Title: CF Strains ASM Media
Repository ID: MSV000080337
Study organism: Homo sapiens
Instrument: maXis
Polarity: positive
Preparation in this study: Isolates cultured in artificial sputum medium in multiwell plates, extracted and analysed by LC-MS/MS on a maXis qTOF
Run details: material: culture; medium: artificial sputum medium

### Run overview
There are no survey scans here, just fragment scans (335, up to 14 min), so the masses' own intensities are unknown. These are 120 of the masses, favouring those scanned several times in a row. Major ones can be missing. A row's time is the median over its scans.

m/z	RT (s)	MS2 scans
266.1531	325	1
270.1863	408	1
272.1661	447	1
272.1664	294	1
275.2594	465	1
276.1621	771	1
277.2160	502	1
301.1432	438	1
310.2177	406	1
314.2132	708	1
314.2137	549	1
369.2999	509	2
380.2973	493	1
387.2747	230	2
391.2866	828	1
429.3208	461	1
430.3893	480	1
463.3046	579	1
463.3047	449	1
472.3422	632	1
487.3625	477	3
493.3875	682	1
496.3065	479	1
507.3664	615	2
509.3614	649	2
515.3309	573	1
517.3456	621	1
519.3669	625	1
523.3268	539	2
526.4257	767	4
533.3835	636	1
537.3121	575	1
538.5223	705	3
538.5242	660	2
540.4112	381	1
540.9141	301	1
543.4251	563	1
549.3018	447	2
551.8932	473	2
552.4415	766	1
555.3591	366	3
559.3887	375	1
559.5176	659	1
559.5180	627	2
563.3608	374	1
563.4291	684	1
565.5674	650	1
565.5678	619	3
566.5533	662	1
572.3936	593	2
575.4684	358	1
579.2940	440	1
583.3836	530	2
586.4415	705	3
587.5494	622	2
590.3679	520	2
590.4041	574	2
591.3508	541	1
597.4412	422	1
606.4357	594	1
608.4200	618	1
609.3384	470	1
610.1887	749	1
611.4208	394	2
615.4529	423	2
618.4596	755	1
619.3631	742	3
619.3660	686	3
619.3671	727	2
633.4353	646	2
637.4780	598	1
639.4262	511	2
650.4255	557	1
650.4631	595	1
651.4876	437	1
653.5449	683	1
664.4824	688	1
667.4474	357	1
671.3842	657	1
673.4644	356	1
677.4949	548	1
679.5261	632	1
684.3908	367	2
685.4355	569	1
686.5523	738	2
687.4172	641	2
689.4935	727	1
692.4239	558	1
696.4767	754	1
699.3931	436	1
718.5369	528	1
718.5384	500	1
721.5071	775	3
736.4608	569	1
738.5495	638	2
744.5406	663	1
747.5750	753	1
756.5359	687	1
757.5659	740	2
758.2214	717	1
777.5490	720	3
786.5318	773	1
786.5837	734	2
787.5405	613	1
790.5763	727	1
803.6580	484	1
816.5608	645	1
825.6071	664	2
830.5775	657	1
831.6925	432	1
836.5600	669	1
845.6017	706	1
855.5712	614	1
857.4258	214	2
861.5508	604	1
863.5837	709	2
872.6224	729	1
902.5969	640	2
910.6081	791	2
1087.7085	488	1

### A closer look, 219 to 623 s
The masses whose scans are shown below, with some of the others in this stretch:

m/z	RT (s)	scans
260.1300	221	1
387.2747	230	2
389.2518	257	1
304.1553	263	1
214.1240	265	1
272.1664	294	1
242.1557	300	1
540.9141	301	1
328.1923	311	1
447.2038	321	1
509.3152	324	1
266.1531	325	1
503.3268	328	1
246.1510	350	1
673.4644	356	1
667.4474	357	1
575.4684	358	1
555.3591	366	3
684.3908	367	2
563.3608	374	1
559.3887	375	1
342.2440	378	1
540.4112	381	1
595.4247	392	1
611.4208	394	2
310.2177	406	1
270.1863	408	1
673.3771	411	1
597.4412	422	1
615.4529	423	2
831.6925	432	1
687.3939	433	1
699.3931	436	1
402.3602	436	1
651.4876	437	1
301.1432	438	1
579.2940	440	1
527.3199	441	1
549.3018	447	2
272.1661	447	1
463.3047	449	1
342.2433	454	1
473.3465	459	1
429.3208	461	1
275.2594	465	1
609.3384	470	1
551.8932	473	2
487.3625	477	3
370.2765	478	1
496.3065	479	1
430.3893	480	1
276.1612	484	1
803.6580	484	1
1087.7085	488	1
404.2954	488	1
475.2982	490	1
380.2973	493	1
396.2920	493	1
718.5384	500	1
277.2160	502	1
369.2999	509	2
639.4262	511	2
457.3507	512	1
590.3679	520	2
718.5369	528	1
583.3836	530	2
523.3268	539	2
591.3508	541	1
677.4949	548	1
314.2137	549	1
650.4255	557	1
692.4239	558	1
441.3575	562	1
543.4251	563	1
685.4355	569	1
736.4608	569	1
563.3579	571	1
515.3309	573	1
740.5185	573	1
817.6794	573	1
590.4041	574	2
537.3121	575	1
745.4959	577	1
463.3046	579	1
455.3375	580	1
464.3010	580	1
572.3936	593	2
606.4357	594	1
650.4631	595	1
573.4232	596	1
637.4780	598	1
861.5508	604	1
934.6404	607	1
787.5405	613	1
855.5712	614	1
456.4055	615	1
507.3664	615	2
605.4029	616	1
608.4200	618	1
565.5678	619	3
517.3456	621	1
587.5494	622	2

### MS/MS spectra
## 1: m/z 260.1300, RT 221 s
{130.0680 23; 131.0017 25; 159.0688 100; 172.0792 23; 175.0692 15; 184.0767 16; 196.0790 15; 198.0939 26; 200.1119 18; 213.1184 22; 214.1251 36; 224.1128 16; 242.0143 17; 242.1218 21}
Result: Tentative composition C15H18NO3+. A better scan would help confirm this. Much of the strong signal is not assigned to this ion.

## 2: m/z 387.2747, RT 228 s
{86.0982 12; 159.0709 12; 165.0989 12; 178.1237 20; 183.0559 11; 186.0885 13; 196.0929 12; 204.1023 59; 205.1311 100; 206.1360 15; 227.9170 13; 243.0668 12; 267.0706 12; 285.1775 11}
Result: The ion is C20H36N4NaO2+. A better scan would help confirm this. Confidence 0.94.

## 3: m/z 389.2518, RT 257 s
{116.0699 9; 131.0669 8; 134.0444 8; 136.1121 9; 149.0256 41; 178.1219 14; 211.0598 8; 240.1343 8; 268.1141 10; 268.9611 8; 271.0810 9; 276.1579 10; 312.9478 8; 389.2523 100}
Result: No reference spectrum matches. Formula: undetermined. By mass alone: 136.1121 C9H14N+, 116.0699 C5H10NO2+.

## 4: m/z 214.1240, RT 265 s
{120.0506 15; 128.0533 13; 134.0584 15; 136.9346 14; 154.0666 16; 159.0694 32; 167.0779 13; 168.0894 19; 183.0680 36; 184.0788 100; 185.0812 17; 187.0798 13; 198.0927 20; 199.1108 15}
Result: The ion is C14H16NO+. A better scan would help confirm this. Much of the strong signal is not assigned to this ion.

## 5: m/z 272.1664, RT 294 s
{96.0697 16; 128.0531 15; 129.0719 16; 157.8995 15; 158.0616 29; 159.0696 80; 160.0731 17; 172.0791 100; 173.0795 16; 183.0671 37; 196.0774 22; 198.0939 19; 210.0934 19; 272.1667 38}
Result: Tentative composition C17H22NO2+. Much of the strong signal is not assigned to this ion.

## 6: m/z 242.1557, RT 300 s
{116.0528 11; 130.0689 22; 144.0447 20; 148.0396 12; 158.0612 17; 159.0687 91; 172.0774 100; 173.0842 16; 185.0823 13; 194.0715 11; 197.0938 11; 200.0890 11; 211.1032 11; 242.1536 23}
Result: Tentative composition C16H20NO+.

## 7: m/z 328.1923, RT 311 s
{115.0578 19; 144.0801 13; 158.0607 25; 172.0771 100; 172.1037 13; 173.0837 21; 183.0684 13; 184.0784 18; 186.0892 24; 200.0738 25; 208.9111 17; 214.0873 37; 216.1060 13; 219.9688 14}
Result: Tentative composition C20H26NO3+. Much of the strong signal is not assigned to this ion.

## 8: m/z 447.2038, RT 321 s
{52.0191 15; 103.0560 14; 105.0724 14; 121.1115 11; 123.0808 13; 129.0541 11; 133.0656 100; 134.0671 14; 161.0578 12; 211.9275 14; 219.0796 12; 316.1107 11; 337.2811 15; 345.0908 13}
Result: Tentative composition C24H31O8+. A better scan would help confirm this. Confidence 0.83.

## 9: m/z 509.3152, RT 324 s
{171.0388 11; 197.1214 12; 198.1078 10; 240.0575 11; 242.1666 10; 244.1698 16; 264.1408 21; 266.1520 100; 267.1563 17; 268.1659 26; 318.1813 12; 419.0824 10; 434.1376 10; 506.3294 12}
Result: Likely HHQ, CCCCCCCc1cc(=O)c2ccccc2[nH]1 (C16H21NO, [2M+Na]+). This ion alone may not settle the call. Confidence 0.86.

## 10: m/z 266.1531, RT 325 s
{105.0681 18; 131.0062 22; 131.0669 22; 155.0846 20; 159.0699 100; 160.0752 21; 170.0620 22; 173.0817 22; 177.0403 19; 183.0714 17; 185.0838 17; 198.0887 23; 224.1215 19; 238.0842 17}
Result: Elutes with scan 9, and the two masses fit one molecule, C16H21NO, as [2M+Na]+ there and [M+Na]+ here. The ion is then C16H21NNaO+.

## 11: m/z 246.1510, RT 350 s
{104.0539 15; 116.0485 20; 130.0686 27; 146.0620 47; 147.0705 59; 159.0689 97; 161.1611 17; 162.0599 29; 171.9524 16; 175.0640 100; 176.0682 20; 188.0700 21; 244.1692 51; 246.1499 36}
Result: Tentative composition C15H20NO2+. A better scan would help confirm this. Much of the strong signal is not assigned to this ion.

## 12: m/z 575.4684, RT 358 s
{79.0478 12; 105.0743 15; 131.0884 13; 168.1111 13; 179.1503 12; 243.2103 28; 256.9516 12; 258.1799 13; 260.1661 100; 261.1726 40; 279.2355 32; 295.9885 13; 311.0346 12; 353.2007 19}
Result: Tentative composition C36H63O5+. A better scan would help confirm this. Much of the strong signal is not assigned to this ion.

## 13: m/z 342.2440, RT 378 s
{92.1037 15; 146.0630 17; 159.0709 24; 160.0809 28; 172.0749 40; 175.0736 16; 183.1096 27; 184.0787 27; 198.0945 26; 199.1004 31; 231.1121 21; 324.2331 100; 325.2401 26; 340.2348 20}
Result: Tentative composition C22H32NO2+. Much of the strong signal is not assigned to this ion.

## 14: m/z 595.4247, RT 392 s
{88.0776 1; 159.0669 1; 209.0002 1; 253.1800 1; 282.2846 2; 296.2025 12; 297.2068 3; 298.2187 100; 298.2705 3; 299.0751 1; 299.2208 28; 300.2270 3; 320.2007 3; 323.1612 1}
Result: Tentative composition C40H55N2O2+. Confidence 0.81. Class: Quinolines and derivatives.

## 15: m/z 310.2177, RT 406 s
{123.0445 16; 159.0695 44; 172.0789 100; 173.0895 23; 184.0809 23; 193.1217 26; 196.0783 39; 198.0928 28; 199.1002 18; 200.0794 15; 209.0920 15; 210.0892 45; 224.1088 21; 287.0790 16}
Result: Tentative composition C21H28NO+. Much of the strong signal is not assigned to this ion.

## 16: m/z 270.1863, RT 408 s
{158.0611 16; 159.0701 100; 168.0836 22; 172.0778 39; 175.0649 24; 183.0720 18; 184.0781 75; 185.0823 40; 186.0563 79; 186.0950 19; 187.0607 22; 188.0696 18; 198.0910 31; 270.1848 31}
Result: The ion is C18H24NO+. Much of the strong signal is not assigned to this ion.

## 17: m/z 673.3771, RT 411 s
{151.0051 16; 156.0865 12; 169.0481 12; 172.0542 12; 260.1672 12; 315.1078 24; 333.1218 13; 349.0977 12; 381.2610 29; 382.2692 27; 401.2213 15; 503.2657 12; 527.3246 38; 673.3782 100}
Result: Tentative composition C32H58NaO13+. A better scan would help confirm this.

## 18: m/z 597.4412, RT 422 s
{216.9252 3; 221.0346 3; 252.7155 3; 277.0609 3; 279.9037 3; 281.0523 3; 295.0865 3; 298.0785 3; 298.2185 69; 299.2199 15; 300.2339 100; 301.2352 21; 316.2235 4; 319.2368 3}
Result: Tentative composition C40H57N2O2+. Confidence 0.82.

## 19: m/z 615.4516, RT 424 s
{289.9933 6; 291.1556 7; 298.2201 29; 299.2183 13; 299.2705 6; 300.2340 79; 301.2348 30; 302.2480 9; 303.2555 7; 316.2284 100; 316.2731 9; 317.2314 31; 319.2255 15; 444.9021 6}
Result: Tentative composition C40H59N2O3+. This ion alone may not settle the call. Confidence 0.75.

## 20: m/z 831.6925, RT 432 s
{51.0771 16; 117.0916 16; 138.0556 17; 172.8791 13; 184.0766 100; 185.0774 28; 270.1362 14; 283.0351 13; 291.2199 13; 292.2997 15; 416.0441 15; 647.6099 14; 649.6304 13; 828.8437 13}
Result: Tentative composition C47H96N2O7P+. A better scan would help confirm this.

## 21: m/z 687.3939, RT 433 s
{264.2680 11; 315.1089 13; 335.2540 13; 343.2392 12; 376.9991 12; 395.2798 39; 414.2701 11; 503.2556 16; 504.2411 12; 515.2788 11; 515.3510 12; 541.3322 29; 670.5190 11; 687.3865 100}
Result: Tentative composition C33H60NaO13+. A better scan would help confirm this. Confidence 0.83.

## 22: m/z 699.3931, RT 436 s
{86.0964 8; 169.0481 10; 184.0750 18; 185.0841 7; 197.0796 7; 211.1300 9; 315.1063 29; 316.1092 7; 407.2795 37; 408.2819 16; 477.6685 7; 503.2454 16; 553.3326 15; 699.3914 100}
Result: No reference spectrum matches. Formula candidates: C41H52FN4O5+ 0.34. Precursor loses C6H10O4 to 553.3326. By mass alone: 86.0964 C5H12N+.

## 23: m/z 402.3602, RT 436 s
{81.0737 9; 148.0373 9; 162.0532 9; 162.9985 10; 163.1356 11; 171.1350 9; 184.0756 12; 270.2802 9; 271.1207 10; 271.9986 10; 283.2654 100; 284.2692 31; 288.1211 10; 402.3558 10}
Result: Tentative composition C23H48NO4+. A better scan would help confirm this. Confidence 0.79.

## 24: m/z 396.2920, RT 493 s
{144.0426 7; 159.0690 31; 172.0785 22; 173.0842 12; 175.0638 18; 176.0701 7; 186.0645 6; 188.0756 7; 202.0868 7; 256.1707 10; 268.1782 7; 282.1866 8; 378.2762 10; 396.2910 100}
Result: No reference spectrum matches. Formula: undetermined.

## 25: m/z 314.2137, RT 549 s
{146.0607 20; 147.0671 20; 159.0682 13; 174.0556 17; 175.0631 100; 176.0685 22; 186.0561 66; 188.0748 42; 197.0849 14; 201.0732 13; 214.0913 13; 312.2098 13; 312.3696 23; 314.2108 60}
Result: Tentative composition C20H28NO2+. Confidence 0.55.

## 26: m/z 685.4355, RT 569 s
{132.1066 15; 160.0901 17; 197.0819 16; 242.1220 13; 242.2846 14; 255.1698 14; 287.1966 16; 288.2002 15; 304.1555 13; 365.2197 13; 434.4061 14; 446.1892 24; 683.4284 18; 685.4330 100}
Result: The ion is C42H63NaO4P+. This ion alone may not settle the call.

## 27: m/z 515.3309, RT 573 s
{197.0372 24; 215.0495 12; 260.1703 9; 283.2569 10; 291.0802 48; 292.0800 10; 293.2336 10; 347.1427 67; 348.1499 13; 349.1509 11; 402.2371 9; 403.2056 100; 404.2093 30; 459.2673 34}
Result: Likely formula C31H47O4P ([M+H]+, ion C31H48O4P+). Confidence 0.84.
Structure candidates for C31H47O4P [M+H]+, most likely first:
CC(=O)CP(=O)(Oc1ccc(C(C)(C)C)cc1C(C)(C)C)Oc1ccc(C(C)(C)C)cc1C(C)(C)C (in silico): 0.06
CC(C)(C)c1cc2c(c(C(C)(C)C)c1)OP(=O)(O)Oc1c(cc(C(C)(C)C)cc1C(C)(C)C)CCC2: 0.06
other: 0.88

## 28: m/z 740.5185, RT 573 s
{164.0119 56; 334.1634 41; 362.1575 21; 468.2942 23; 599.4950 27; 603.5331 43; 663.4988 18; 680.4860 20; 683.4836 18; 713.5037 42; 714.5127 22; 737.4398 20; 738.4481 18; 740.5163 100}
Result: Tentatively the lipid PE 34:1 (C39H76NO8P, [M+Na]+). A better scan would help confirm this. Confidence 0.68.

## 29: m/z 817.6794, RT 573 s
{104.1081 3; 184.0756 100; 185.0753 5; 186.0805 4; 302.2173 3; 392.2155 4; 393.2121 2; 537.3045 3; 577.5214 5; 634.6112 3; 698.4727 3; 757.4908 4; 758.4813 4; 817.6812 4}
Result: Tentative composition C46H94N2O7P+. Confidence 0.70.

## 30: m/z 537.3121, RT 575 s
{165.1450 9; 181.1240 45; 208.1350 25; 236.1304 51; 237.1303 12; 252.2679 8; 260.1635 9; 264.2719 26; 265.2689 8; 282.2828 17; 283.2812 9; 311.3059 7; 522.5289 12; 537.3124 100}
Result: Elutes with scan 27, and the two masses fit one molecule, C31H47O4P, as [M+H]+ there and [M+Na]+ here. So this ion is probably C31H47NaO4P+.

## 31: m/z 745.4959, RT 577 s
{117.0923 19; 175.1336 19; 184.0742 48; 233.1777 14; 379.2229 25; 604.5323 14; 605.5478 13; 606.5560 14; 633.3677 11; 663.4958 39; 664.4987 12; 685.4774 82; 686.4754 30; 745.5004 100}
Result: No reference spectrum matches. Formula: undetermined. Precursor loses C2H4O2 to 685.4774. By mass alone: 117.0923 C6H13O2+.

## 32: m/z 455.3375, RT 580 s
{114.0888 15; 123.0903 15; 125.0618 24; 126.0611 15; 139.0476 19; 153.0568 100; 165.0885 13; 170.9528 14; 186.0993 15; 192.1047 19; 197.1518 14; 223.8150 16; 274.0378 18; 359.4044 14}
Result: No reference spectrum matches. Formula: undetermined.

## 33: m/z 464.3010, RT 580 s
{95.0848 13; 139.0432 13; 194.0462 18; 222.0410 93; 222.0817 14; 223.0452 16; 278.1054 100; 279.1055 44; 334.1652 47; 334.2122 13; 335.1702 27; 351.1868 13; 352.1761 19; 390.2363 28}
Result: Tentative composition C26H42NO6+.

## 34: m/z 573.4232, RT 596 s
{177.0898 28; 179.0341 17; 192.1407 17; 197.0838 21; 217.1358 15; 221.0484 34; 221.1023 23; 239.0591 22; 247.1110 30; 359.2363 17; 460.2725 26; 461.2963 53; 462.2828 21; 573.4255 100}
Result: Tentative composition C32H58N2NaO5+. This ion alone may not settle the call. Confidence 0.63.

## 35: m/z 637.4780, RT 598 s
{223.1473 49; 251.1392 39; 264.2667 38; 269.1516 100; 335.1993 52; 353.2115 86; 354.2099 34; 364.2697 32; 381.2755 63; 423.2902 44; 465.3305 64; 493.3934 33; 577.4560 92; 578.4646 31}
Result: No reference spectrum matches. Formula: undetermined. Precursor loses C2H4O2 to 577.4560.

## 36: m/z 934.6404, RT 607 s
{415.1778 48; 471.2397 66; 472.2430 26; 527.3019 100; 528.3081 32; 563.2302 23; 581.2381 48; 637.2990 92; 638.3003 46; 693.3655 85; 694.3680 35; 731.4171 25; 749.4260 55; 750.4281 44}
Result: Tentative composition C56H88NO10+. Confidence 0.48.

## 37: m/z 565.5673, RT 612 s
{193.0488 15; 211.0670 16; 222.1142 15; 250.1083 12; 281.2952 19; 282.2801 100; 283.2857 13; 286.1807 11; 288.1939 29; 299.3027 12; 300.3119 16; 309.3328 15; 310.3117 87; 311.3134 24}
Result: Tentative composition C36H73N2O2+. Confidence 0.57.
Structure candidates for C36H72N2O2 [M+H]+, most likely first:
N-[2-(hexadecanoylamino)ethyl]octadecanamide, CCCCCCCCCCCCCCCCCC(=O)NCCNC(=O)CCCCCCCCCCCCCCC: 0.20
N-[4-(hexadecanoylamino)butyl]hexadecanamide, CCCCCCCCCCCCCCCC(=O)NCCCCNC(=O)CCCCCCCCCCCCCCC: 0.06
other: 0.74

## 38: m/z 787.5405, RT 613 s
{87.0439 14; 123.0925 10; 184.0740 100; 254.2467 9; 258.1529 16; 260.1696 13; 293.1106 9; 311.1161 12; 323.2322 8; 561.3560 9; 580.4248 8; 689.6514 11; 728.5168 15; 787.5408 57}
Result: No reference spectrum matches. Formula: undetermined. By mass alone: 123.0925 C7H11N2+, 87.0439 C4H7O2+.

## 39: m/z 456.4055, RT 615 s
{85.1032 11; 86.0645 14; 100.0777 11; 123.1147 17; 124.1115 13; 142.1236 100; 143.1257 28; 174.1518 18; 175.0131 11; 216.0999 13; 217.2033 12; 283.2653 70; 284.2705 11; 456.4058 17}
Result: Tentative composition C27H54NO4+. Confidence 0.81.

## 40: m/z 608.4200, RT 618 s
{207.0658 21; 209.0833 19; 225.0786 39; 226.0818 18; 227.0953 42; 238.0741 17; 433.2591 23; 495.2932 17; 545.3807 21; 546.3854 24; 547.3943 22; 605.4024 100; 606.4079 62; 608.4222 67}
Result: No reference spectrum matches. Formula: undetermined.

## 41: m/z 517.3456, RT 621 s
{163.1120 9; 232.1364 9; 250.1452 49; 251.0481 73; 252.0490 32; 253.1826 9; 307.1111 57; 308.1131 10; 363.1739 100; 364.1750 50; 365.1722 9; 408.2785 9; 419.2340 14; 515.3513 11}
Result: Likely formula C31H49O4P ([M+H]+, ion C31H50O4P+).

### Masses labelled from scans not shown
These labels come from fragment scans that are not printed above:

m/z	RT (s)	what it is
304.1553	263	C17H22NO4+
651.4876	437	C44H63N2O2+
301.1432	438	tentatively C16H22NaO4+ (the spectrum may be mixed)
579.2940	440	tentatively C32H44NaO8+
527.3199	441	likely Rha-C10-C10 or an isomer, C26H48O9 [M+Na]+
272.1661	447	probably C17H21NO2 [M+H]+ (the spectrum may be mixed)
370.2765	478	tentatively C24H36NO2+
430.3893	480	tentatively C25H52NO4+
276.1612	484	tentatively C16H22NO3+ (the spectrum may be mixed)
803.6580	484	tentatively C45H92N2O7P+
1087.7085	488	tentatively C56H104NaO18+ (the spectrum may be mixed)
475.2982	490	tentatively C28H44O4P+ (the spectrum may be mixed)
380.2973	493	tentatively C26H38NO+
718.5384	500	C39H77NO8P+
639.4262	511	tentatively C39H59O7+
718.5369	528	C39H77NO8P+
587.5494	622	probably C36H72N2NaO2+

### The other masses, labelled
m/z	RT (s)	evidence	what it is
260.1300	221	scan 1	tentatively C15H18NO3+ (the spectrum may be mixed)
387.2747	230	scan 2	probably C20H36N4NaO2+
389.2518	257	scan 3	unlabelled
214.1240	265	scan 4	probably C14H16NO+ (the spectrum may be mixed)
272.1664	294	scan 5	tentatively C17H22NO2+ (the spectrum may be mixed)
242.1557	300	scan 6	tentatively C16H20NO+
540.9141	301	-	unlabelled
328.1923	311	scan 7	tentatively C20H26NO3+ (the spectrum may be mixed)
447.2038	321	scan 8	tentatively C24H31O8+
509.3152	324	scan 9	likely HHQ, C16H21NO [2M+Na]+
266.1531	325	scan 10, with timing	probably [M+Na]+ of the molecule that gives 509.3152 (likely HHQ)
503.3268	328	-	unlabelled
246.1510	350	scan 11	tentatively C15H20NO2+ (the spectrum may be mixed)
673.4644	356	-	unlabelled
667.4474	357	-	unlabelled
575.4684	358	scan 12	tentatively C36H63O5+ (the spectrum may be mixed)
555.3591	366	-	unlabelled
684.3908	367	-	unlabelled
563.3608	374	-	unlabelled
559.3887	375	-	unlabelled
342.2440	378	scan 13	tentatively C22H32NO2+ (the spectrum may be mixed)
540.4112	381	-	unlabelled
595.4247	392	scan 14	tentatively C40H55N2O2+
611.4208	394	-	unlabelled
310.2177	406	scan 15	tentatively C21H28NO+ (the spectrum may be mixed)
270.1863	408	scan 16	probably C18H24NO+ (the spectrum may be mixed)
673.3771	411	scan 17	tentatively C32H58NaO13+
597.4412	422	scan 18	tentatively C40H57N2O2+
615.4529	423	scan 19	tentatively C40H59N2O3+
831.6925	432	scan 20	tentatively C47H96N2O7P+
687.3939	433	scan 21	tentatively C33H60NaO13+
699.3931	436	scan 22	unlabelled
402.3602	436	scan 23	tentatively C23H48NO4+
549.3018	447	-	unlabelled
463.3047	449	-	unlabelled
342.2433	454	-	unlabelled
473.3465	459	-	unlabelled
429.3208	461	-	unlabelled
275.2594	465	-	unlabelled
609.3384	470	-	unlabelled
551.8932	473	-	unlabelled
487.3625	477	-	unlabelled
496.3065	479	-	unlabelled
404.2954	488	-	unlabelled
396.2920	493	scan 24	unlabelled
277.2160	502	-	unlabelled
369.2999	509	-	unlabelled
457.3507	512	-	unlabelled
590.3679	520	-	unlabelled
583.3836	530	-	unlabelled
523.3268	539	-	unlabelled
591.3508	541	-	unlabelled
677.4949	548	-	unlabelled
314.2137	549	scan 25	tentatively C20H28NO2+
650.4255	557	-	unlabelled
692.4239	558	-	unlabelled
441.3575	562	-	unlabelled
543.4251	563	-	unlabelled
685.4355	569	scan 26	probably C42H63NaO4P+
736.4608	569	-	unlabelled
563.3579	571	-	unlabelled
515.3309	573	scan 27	probably C31H47O4P [M+H]+
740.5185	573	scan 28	tentatively PE 34:1, C39H76NO8P [M+Na]+
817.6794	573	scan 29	tentatively C46H94N2O7P+
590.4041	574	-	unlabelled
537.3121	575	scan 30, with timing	probably [M+Na]+ of the molecule that gives 515.3309 (C31H47O4P)
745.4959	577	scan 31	unlabelled
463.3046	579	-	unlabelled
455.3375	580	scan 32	unlabelled
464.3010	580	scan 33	tentatively C26H42NO6+
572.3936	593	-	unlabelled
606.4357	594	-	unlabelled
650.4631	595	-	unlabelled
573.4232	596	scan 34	tentatively C32H58N2NaO5+
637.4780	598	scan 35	unlabelled
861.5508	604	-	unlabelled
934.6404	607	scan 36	tentatively C56H88NO10+
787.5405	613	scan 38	unlabelled
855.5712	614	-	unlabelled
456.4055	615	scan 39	tentatively C27H54NO4+
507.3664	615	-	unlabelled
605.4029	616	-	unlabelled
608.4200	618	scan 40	unlabelled
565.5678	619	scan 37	tentatively C36H73N2O2+
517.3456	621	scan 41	probably C31H49O4P [M+H]+

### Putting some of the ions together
- At 324 s, 2 masses probably come from one molecule, likely HHQ (C16H21NO): 509.3152 [2M+Na]+ and 266.1531 [M+Na]+.
- At 573 s, 2 masses probably come from one molecule, C31H47O4P: 515.3309 [M+H]+ and 537.3121 [M+Na]+.